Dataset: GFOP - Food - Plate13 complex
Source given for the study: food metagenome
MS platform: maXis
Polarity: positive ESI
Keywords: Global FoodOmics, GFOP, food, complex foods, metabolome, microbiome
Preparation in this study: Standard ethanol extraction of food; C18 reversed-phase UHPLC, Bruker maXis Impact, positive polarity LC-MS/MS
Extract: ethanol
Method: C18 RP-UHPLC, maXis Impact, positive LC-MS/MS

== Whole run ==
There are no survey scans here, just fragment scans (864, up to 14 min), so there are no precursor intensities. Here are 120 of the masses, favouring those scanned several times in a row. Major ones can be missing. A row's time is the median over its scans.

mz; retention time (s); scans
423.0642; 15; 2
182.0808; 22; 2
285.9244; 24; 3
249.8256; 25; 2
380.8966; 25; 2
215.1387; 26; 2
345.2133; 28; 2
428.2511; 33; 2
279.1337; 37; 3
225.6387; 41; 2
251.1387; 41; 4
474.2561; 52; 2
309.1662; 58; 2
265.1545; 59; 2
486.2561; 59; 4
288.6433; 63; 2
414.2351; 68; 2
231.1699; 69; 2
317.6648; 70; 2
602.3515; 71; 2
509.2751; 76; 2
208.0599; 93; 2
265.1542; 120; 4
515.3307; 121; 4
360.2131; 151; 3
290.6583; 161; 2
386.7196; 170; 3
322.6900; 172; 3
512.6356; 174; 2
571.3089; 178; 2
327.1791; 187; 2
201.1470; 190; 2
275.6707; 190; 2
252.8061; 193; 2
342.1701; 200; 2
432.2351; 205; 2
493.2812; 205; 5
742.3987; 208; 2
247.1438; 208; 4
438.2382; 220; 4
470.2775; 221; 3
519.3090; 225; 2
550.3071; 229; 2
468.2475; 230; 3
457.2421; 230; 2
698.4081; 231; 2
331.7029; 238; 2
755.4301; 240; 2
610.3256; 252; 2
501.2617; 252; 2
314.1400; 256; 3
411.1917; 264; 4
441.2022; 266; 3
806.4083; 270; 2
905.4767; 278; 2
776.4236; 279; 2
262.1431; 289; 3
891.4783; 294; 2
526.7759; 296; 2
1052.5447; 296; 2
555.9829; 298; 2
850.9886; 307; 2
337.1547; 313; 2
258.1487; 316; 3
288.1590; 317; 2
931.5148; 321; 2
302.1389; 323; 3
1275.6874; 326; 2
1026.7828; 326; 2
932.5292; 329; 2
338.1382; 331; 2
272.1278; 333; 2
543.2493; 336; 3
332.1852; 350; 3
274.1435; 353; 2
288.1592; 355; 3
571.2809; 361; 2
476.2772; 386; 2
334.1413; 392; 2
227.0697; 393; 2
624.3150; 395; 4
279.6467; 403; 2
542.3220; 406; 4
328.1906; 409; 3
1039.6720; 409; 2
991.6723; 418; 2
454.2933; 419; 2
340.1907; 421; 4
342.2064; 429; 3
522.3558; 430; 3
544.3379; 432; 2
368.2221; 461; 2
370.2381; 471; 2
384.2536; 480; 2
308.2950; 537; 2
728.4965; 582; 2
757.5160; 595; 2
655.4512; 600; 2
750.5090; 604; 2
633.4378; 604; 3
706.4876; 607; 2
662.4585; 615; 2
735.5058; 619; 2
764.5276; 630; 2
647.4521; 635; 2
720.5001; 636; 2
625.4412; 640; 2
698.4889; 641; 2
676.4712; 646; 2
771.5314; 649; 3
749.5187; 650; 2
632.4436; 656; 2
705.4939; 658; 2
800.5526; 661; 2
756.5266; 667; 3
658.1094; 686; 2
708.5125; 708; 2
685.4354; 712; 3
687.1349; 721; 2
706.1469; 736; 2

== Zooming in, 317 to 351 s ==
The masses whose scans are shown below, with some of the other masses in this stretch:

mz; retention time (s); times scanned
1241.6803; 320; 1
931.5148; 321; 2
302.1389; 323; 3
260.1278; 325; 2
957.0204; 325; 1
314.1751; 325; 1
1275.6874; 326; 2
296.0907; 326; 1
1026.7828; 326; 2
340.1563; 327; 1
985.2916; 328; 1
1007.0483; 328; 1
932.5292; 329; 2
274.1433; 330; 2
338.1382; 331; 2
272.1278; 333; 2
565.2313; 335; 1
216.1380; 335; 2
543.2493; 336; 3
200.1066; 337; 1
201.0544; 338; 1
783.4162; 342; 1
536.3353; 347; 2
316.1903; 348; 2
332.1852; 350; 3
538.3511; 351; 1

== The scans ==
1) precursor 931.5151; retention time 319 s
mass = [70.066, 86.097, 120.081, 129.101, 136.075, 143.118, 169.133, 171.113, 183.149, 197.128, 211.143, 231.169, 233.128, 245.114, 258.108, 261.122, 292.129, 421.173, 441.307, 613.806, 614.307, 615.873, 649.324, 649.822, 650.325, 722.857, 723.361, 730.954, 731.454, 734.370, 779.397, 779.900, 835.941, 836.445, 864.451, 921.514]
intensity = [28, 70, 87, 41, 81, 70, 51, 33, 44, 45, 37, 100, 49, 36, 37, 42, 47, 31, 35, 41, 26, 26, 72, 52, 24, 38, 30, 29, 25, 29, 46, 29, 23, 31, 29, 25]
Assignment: Small ions: 143.118 C7H15N2O+, 120.081 C8H10N+, 86.097 C5H12N+. Commonly read as 120.081 (phenylalanine immonium), 86.097 (leucine or isoleucine immonium), though other structures fit.

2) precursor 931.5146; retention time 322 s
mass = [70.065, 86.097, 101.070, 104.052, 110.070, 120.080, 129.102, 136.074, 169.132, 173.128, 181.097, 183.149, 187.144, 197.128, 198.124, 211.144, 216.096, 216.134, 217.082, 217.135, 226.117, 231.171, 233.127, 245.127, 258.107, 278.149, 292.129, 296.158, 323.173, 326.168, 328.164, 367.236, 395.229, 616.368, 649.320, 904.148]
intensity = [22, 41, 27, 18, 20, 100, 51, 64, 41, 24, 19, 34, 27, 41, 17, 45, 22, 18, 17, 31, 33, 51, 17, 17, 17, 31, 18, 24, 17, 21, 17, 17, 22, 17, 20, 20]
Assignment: Small ions: 129.102 C6H13N2O+, 120.080 C8H10N+, 101.070 C4H9N2O+, 86.097 C5H12N+, 70.065 C4H8N+. Commonly read as 120.080 (phenylalanine immonium), 86.097 (leucine or isoleucine immonium), 70.065 (proline immonium), though other structures fit.

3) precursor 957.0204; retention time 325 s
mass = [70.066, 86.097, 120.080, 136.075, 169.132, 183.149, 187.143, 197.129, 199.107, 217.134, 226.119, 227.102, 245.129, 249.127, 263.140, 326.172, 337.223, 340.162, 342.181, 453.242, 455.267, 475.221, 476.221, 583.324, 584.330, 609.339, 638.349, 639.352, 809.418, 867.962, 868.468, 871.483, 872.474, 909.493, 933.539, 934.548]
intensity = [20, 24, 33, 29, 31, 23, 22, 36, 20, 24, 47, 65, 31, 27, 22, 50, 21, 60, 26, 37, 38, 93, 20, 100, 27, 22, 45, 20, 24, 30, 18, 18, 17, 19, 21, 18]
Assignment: Small ions: 120.080 C8H10N+, 86.097 C5H12N+. Commonly read as 120.080 (phenylalanine immonium), 86.097 (leucine or isoleucine immonium), though other structures fit.

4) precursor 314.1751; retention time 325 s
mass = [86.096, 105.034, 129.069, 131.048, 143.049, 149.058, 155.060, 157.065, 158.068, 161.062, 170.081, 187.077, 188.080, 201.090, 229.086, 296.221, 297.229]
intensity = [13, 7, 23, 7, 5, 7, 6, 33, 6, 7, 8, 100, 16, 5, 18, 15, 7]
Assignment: Small ions: 170.081 C8H12NO3+, 129.069 C10H9+, 86.096 C5H12N+.

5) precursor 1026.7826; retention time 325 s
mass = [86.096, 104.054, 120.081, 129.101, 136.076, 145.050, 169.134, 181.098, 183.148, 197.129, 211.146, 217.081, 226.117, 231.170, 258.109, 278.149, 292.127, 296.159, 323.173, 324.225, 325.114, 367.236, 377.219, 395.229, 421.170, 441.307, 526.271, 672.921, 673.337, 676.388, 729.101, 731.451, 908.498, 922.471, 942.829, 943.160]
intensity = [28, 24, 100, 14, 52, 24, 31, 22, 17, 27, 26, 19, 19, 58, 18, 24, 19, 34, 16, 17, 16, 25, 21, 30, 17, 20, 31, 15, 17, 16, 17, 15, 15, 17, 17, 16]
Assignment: Small ions: 169.134 C9H17N2O+, 136.076 C8H10NO+, 120.081 C8H10N+, 86.096 C5H12N+. Commonly read as 136.076 (tyrosine immonium), 120.081 (phenylalanine immonium), 86.096 (leucine or isoleucine immonium), though other structures fit.

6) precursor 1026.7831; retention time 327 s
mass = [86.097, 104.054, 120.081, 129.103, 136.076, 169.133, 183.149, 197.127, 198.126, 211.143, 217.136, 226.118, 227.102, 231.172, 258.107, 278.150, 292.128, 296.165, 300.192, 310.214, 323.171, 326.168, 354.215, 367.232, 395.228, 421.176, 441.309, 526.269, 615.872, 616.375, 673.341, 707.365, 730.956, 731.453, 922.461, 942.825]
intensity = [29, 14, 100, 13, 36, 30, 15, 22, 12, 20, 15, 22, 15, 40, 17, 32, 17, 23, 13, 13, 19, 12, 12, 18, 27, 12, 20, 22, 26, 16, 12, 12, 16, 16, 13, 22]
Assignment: Small ions: 169.133 C9H17N2O+, 136.076 C8H10NO+, 129.103 C6H13N2O+, 120.081 C8H10N+, 86.097 C5H12N+. Commonly read as 136.076 (tyrosine immonium), 120.081 (phenylalanine immonium), 86.097 (leucine or isoleucine immonium), though other structures fit.

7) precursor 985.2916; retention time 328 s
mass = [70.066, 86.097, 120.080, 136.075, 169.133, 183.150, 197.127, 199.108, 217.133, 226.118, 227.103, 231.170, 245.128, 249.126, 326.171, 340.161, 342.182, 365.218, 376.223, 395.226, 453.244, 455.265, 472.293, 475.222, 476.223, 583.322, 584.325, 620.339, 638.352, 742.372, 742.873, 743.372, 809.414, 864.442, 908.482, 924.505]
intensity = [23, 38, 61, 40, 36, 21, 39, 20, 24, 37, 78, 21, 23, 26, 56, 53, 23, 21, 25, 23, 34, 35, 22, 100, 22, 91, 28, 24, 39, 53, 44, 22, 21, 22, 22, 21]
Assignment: Small ions: 120.080 C8H10N+, 86.097 C5H12N+. Commonly read as 120.080 (phenylalanine immonium), 86.097 (leucine or isoleucine immonium), though other structures fit.

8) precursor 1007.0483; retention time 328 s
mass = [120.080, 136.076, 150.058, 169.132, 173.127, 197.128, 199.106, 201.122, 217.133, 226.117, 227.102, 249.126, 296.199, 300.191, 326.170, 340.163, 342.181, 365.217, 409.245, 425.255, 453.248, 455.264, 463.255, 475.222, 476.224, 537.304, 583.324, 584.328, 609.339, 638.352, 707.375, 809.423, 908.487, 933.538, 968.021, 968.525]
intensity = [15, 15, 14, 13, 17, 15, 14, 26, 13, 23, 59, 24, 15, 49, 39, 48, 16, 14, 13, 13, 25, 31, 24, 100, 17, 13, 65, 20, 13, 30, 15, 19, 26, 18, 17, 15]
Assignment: Small ions: 136.076 C8H10NO+, 120.080 C8H10N+. Commonly read as 136.076 (tyrosine immonium), 120.080 (phenylalanine immonium), though other structures fit.

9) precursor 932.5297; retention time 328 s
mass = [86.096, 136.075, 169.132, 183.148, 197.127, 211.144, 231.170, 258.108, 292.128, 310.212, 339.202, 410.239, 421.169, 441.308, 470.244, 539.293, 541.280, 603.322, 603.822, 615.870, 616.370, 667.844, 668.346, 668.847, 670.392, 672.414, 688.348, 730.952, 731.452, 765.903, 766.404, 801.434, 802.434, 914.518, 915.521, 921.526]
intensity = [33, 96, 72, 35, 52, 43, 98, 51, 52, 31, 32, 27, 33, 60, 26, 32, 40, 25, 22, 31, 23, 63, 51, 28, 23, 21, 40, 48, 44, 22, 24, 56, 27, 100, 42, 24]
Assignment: Neutral losses: H2O to 914.518. Small ions: 86.096 C5H12N+. Commonly read as 86.096 (leucine or isoleucine immonium), though other structures fit.

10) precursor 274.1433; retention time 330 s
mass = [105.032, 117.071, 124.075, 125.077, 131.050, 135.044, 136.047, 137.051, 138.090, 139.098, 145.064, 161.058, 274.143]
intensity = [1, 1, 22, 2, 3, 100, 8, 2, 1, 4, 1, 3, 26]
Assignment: Likely Piperamide-C5:1, O=C(C=CCCc1ccc2c(c1)OCO2)N1CCCC1 (C16H19NO3, [M+H]+). Class: Benzodioxoles.
Chance of each structure for C16H19NO3 [M+H]+: Piperamide-C5:1, O=C(C=CCCc1ccc2c(c1)OCO2)N1CCCC1: 71%; something else: 29%
Peak formulas, by exact mass: 124.075: C7H10NO+ (piece *C=CC(=O)N1CCCC1); 135.044: C8H7O2+ methylenedioxybenzyl or methoxybenzoyl; 274.143: C16H20NO3+ (precursor)

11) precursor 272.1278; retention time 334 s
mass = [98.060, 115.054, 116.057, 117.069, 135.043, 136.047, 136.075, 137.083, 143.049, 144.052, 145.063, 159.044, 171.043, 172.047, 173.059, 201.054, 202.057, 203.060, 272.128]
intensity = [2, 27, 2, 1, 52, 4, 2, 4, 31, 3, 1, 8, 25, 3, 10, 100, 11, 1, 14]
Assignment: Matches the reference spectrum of Piperyline. Formula C16H17NO3, ion [M+H]+, structure O=C(C=CC=Cc1ccc2c(c1)OCO2)N1CCCC1. Compound class: Benzodioxoles.
Peak formulas, by exact mass: 98.060: C5H8NO+ (piece *C(=O)N1CCCC1); 115.054: C9H7+; 117.069: C9H9+; 135.043: C8H7O2+; 136.075: C8H10NO+; 143.049: C10H7O+; 159.044: C10H7O2+; 171.043: C11H7O2+; 173.059: C11H9O2+ (piece *C=CC=Cc1ccc2c(c1)OCO2); 201.054: C12H9O3+ (piece *C(=O)C=CC=Cc1ccc2c(c1)OCO2); 272.128: C16H18NO3+ (precursor)

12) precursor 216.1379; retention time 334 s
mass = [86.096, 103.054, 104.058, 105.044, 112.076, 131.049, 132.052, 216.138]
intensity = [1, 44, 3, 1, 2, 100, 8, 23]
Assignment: The ion is C14H18NO+. Class: Cinnamic acids and derivatives.
Peak formulas, by exact mass: 103.054: C8H7+; 131.049: C9H7O+; 216.138: C14H18NO+ (precursor)

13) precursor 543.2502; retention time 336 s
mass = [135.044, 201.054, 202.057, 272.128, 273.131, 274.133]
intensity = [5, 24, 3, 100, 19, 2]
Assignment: Comes out with scan 11, and together they fit one molecule, C16H17NO3, as [M+H]+ there and [2M+H]+ here. The ion is then C32H35N2O6+.
Peak formulas, by exact mass: 135.044: C8H7O2+; 201.054: C12H9O3+; 272.128: C16H18NO3+

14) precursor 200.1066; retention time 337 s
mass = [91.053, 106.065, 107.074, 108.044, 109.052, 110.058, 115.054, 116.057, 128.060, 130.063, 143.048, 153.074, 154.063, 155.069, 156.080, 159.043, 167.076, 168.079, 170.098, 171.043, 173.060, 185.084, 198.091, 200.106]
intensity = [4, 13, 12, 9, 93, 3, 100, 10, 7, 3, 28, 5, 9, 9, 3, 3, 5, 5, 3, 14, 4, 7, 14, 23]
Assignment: C13H14NO+; most likely C13H13NO as [M+H]+. No structure assigned. Class: Benzene and substituted derivatives.
Peak formulas, by exact mass: 106.065: C7H8N+; 107.074: C7H9N+•; 108.044: C6H6NO+; 109.052: C6H7NO+•; 115.054: C9H7+; 168.079: C12H10N+; 200.106: C13H14NO+ (precursor)

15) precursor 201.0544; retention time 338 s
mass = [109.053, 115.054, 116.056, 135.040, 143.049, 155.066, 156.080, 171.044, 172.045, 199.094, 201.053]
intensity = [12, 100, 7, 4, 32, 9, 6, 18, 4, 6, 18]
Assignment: The ion is C12H9O3+. Class: Benzodioxoles.
Peak formulas, by exact mass: 115.054: C9H7+; 143.049: C10H7O+; 171.044: C11H7O2+; 201.053: C12H9O3+ (precursor)

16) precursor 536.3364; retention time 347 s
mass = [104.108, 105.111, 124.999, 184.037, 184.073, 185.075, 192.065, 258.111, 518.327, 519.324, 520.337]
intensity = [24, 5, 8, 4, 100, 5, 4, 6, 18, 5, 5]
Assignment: C26H51NO8P+; most likely C26H50NO8P as [M+H]+. No structure assigned. Class: Glycerophospholipids.
Peak formulas, by exact mass: 124.999: C2H6O4P+; 184.037: C4H11NO5P+; 184.073: C5H15NO4P+

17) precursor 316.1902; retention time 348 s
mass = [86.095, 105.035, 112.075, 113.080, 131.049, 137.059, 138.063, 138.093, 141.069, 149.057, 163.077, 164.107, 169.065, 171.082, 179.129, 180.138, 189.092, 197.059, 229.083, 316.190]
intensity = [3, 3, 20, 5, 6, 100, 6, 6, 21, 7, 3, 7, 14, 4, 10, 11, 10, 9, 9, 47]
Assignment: C19H26NO3+; most likely C19H25NO3 as [M+H]+. No structure assigned. Class: Phenols.
Chance of each structure for C19H25NO3 [M+H]+: COc1cc(CCC=CC=CC(=O)N2CCCCC2)ccc1O (in silico): 18%; something else: 82%
Peak formulas, by exact mass: 112.075: C6H10NO+; 131.049: C9H7O+; 137.059: C8H9O2+; 141.069: C11H9+; 164.107: C10H14NO+; 169.065: C12H9O+; 180.138: C11H18NO+; 316.190: C19H26NO3+ (precursor)

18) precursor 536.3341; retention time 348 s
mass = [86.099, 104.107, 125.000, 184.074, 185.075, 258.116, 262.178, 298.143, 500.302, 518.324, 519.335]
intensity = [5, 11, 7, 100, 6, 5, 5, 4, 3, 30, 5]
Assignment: Probably PC 18:1, C26H50NO8P, as [M+H]+.
Peak formulas, by exact mass: 104.107: C5H14NO+; 125.000: C2H6O4P+; 184.074: C5H15NO4P+; 262.178: C16H24NO2+; 518.324: C26H49NO7P+

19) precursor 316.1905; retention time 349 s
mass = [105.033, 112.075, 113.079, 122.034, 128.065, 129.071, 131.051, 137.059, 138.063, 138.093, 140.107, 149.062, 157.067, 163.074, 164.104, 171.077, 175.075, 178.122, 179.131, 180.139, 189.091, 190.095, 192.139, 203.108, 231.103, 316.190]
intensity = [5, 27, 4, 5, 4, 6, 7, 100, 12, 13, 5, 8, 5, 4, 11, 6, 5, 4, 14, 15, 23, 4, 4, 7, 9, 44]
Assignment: C19H26NO3+; most likely C19H25NO3 as [M+H]+. No structure assigned. Class: Phenols.
Chance of each structure for C19H25NO3 [M+H]+: COc1cc(CCC=CC=CC(=O)N2CCCCC2)ccc1O (in silico): 18%; something else: 82%
Peak formulas, by exact mass: 105.033: C7H5O+; 112.075: C6H10NO+; 137.059: C8H9O2+; 140.107: C8H14NO+; 175.075: C11H11O2+; 178.122: C11H16NO+; 179.131: C11H17NO+•; 180.139: C11H18NO+; 189.091: C12H13O2+; 316.190: C19H26NO3+ (precursor)

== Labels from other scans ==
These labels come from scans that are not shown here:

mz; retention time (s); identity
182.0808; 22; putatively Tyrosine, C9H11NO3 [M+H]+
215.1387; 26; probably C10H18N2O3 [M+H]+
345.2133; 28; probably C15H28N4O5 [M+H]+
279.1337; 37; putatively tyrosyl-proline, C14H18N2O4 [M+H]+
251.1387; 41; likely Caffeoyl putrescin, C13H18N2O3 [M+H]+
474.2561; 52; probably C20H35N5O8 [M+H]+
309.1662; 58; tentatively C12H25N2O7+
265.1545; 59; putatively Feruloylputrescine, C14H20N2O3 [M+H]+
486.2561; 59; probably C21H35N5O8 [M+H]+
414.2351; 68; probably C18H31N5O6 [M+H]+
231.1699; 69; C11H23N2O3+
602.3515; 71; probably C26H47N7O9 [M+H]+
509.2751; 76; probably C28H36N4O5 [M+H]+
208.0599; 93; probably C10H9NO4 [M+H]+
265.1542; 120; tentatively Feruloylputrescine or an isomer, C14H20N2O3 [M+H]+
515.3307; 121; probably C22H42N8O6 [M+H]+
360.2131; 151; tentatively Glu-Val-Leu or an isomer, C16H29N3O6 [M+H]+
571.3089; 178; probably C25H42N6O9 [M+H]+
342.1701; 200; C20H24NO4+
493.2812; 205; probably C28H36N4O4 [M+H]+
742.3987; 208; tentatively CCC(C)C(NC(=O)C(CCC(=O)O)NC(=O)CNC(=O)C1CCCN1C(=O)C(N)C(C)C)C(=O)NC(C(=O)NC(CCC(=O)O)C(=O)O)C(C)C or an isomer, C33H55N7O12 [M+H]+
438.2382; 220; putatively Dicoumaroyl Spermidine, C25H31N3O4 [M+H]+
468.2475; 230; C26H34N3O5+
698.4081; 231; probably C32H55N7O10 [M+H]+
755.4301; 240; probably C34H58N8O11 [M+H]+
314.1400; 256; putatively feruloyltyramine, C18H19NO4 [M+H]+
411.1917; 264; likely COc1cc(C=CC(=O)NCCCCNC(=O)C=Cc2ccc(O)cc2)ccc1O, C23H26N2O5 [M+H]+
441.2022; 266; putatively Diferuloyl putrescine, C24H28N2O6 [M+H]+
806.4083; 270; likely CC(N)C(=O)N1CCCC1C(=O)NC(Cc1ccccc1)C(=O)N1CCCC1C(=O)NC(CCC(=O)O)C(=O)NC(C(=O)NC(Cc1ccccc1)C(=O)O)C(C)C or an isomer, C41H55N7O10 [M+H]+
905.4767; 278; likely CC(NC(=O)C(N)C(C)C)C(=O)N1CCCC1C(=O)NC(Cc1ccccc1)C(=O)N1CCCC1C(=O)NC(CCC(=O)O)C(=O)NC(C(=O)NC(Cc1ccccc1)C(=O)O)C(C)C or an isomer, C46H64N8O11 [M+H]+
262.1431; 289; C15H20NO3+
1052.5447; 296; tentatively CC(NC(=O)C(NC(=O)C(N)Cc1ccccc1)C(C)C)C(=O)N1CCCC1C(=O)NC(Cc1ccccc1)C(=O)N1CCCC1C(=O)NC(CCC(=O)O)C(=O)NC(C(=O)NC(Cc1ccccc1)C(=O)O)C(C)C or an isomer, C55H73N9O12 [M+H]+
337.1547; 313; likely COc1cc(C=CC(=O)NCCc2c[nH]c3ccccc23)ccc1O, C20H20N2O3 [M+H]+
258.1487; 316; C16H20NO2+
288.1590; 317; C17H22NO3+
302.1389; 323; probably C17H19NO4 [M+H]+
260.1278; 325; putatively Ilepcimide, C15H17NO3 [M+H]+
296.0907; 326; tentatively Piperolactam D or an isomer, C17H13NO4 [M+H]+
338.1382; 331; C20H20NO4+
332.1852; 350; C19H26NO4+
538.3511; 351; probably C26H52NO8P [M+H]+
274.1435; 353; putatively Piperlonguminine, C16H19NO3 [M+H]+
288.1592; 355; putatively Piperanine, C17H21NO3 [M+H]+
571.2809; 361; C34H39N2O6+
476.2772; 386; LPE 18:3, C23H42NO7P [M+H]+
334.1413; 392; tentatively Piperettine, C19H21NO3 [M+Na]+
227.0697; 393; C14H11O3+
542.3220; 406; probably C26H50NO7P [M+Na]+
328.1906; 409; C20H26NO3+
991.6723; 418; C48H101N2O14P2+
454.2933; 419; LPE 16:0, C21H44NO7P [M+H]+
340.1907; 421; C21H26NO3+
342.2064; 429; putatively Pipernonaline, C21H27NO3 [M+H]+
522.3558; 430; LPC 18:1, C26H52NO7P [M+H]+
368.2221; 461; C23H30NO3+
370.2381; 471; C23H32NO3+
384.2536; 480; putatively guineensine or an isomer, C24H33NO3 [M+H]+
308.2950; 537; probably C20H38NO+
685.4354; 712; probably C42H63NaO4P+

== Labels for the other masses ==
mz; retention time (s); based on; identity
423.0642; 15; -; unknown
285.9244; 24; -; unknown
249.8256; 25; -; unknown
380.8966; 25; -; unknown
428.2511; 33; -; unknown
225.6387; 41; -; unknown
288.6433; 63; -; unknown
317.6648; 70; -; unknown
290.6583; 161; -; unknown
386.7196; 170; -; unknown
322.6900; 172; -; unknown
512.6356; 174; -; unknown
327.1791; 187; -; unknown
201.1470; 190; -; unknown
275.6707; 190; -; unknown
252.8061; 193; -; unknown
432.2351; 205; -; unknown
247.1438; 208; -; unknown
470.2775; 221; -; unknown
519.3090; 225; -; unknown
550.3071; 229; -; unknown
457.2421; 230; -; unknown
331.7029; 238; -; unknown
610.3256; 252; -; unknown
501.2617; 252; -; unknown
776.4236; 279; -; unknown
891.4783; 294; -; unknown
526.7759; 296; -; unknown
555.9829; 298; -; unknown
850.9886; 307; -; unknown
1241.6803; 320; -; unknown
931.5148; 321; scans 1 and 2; unknown
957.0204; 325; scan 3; unknown
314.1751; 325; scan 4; unknown
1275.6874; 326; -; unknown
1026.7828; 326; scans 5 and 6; unknown
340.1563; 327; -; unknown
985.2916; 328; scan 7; unknown
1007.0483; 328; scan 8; unknown
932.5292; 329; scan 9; unknown
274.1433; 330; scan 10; likely Piperamide-C5:1, C16H19NO3 [M+H]+
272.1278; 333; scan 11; putatively Piperyline, C16H17NO3 [M+H]+
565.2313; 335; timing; probably [2M+Na]+ of the molecule that gives 272.1278 (putatively Piperyline)
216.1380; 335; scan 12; C14H18NO+
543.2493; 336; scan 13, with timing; probably [2M+H]+ of the molecule that gives 272.1278 (putatively Piperyline)
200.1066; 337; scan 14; probably C13H13NO [M+H]+
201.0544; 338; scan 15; C12H9O3+
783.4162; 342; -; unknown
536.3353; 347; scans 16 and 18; likely PC 18:1, C26H50NO8P [M+H]+
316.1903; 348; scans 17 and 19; probably C19H25NO3 [M+H]+
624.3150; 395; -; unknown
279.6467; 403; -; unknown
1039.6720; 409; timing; probably [2M+H]+ of the molecule that gives 542.3220 (C26H50NO7P)
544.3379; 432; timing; probably [M+Na]+ of the molecule that gives 522.3558 (LPC 18:1)
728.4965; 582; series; likely a PEG-type polymer or detergent, in a series with steps of C2H4O
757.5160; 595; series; likely a PEG-type polymer or detergent, in a series with steps of C2H4O
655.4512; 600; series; likely a PEG-type polymer or detergent, in a series with steps of C2H4O
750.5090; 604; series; likely a PEG-type polymer or detergent, in a series with steps of C2H4O
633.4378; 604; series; likely a PEG-type polymer or detergent, in a series with steps of C2H4O
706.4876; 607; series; likely a PEG-type polymer or detergent, in a series with steps of C2H4O
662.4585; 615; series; likely a PEG-type polymer or detergent, in a series with steps of C2H4O
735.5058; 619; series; likely a PEG-type polymer or detergent, in a series with steps of C2H4O
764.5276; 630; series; likely a PEG-type polymer or detergent, in a series with steps of C2H4O
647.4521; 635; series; likely a PEG-type polymer or detergent, in a series with steps of C2H4O
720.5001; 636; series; likely a PEG-type polymer or detergent, in a series with steps of C2H4O
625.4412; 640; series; likely a PEG-type polymer or detergent, in a series with steps of C2H4O
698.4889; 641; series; likely a PEG-type polymer or detergent, in a series with steps of C2H4O
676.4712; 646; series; likely a PEG-type polymer or detergent, in a series with steps of C2H4O
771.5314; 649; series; likely a PEG-type polymer or detergent, in a series with steps of C2H4O
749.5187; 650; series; likely a PEG-type polymer or detergent, in a series with steps of C2H4O
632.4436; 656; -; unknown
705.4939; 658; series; likely a PEG-type polymer or detergent, in a series with steps of C2H4O
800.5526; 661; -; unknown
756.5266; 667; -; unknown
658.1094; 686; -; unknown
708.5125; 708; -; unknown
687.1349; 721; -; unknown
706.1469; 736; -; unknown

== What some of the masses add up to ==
- At 333 s, 3 masses probably come from one molecule, putatively Piperyline (C16H17NO3): 272.1278 [M+H]+, 543.2493 [2M+H]+ and 565.2313 [2M+Na]+.
- At 406 s, 2 masses probably come from one molecule, C26H50NO7P: 542.3220 [M+Na]+ and 1039.6720 [2M+H]+.
- At 430 s, 2 masses probably come from one molecule, LPC 18:1 (C26H52NO7P): 522.3558 [M+H]+ and 544.3379 [M+Na]+.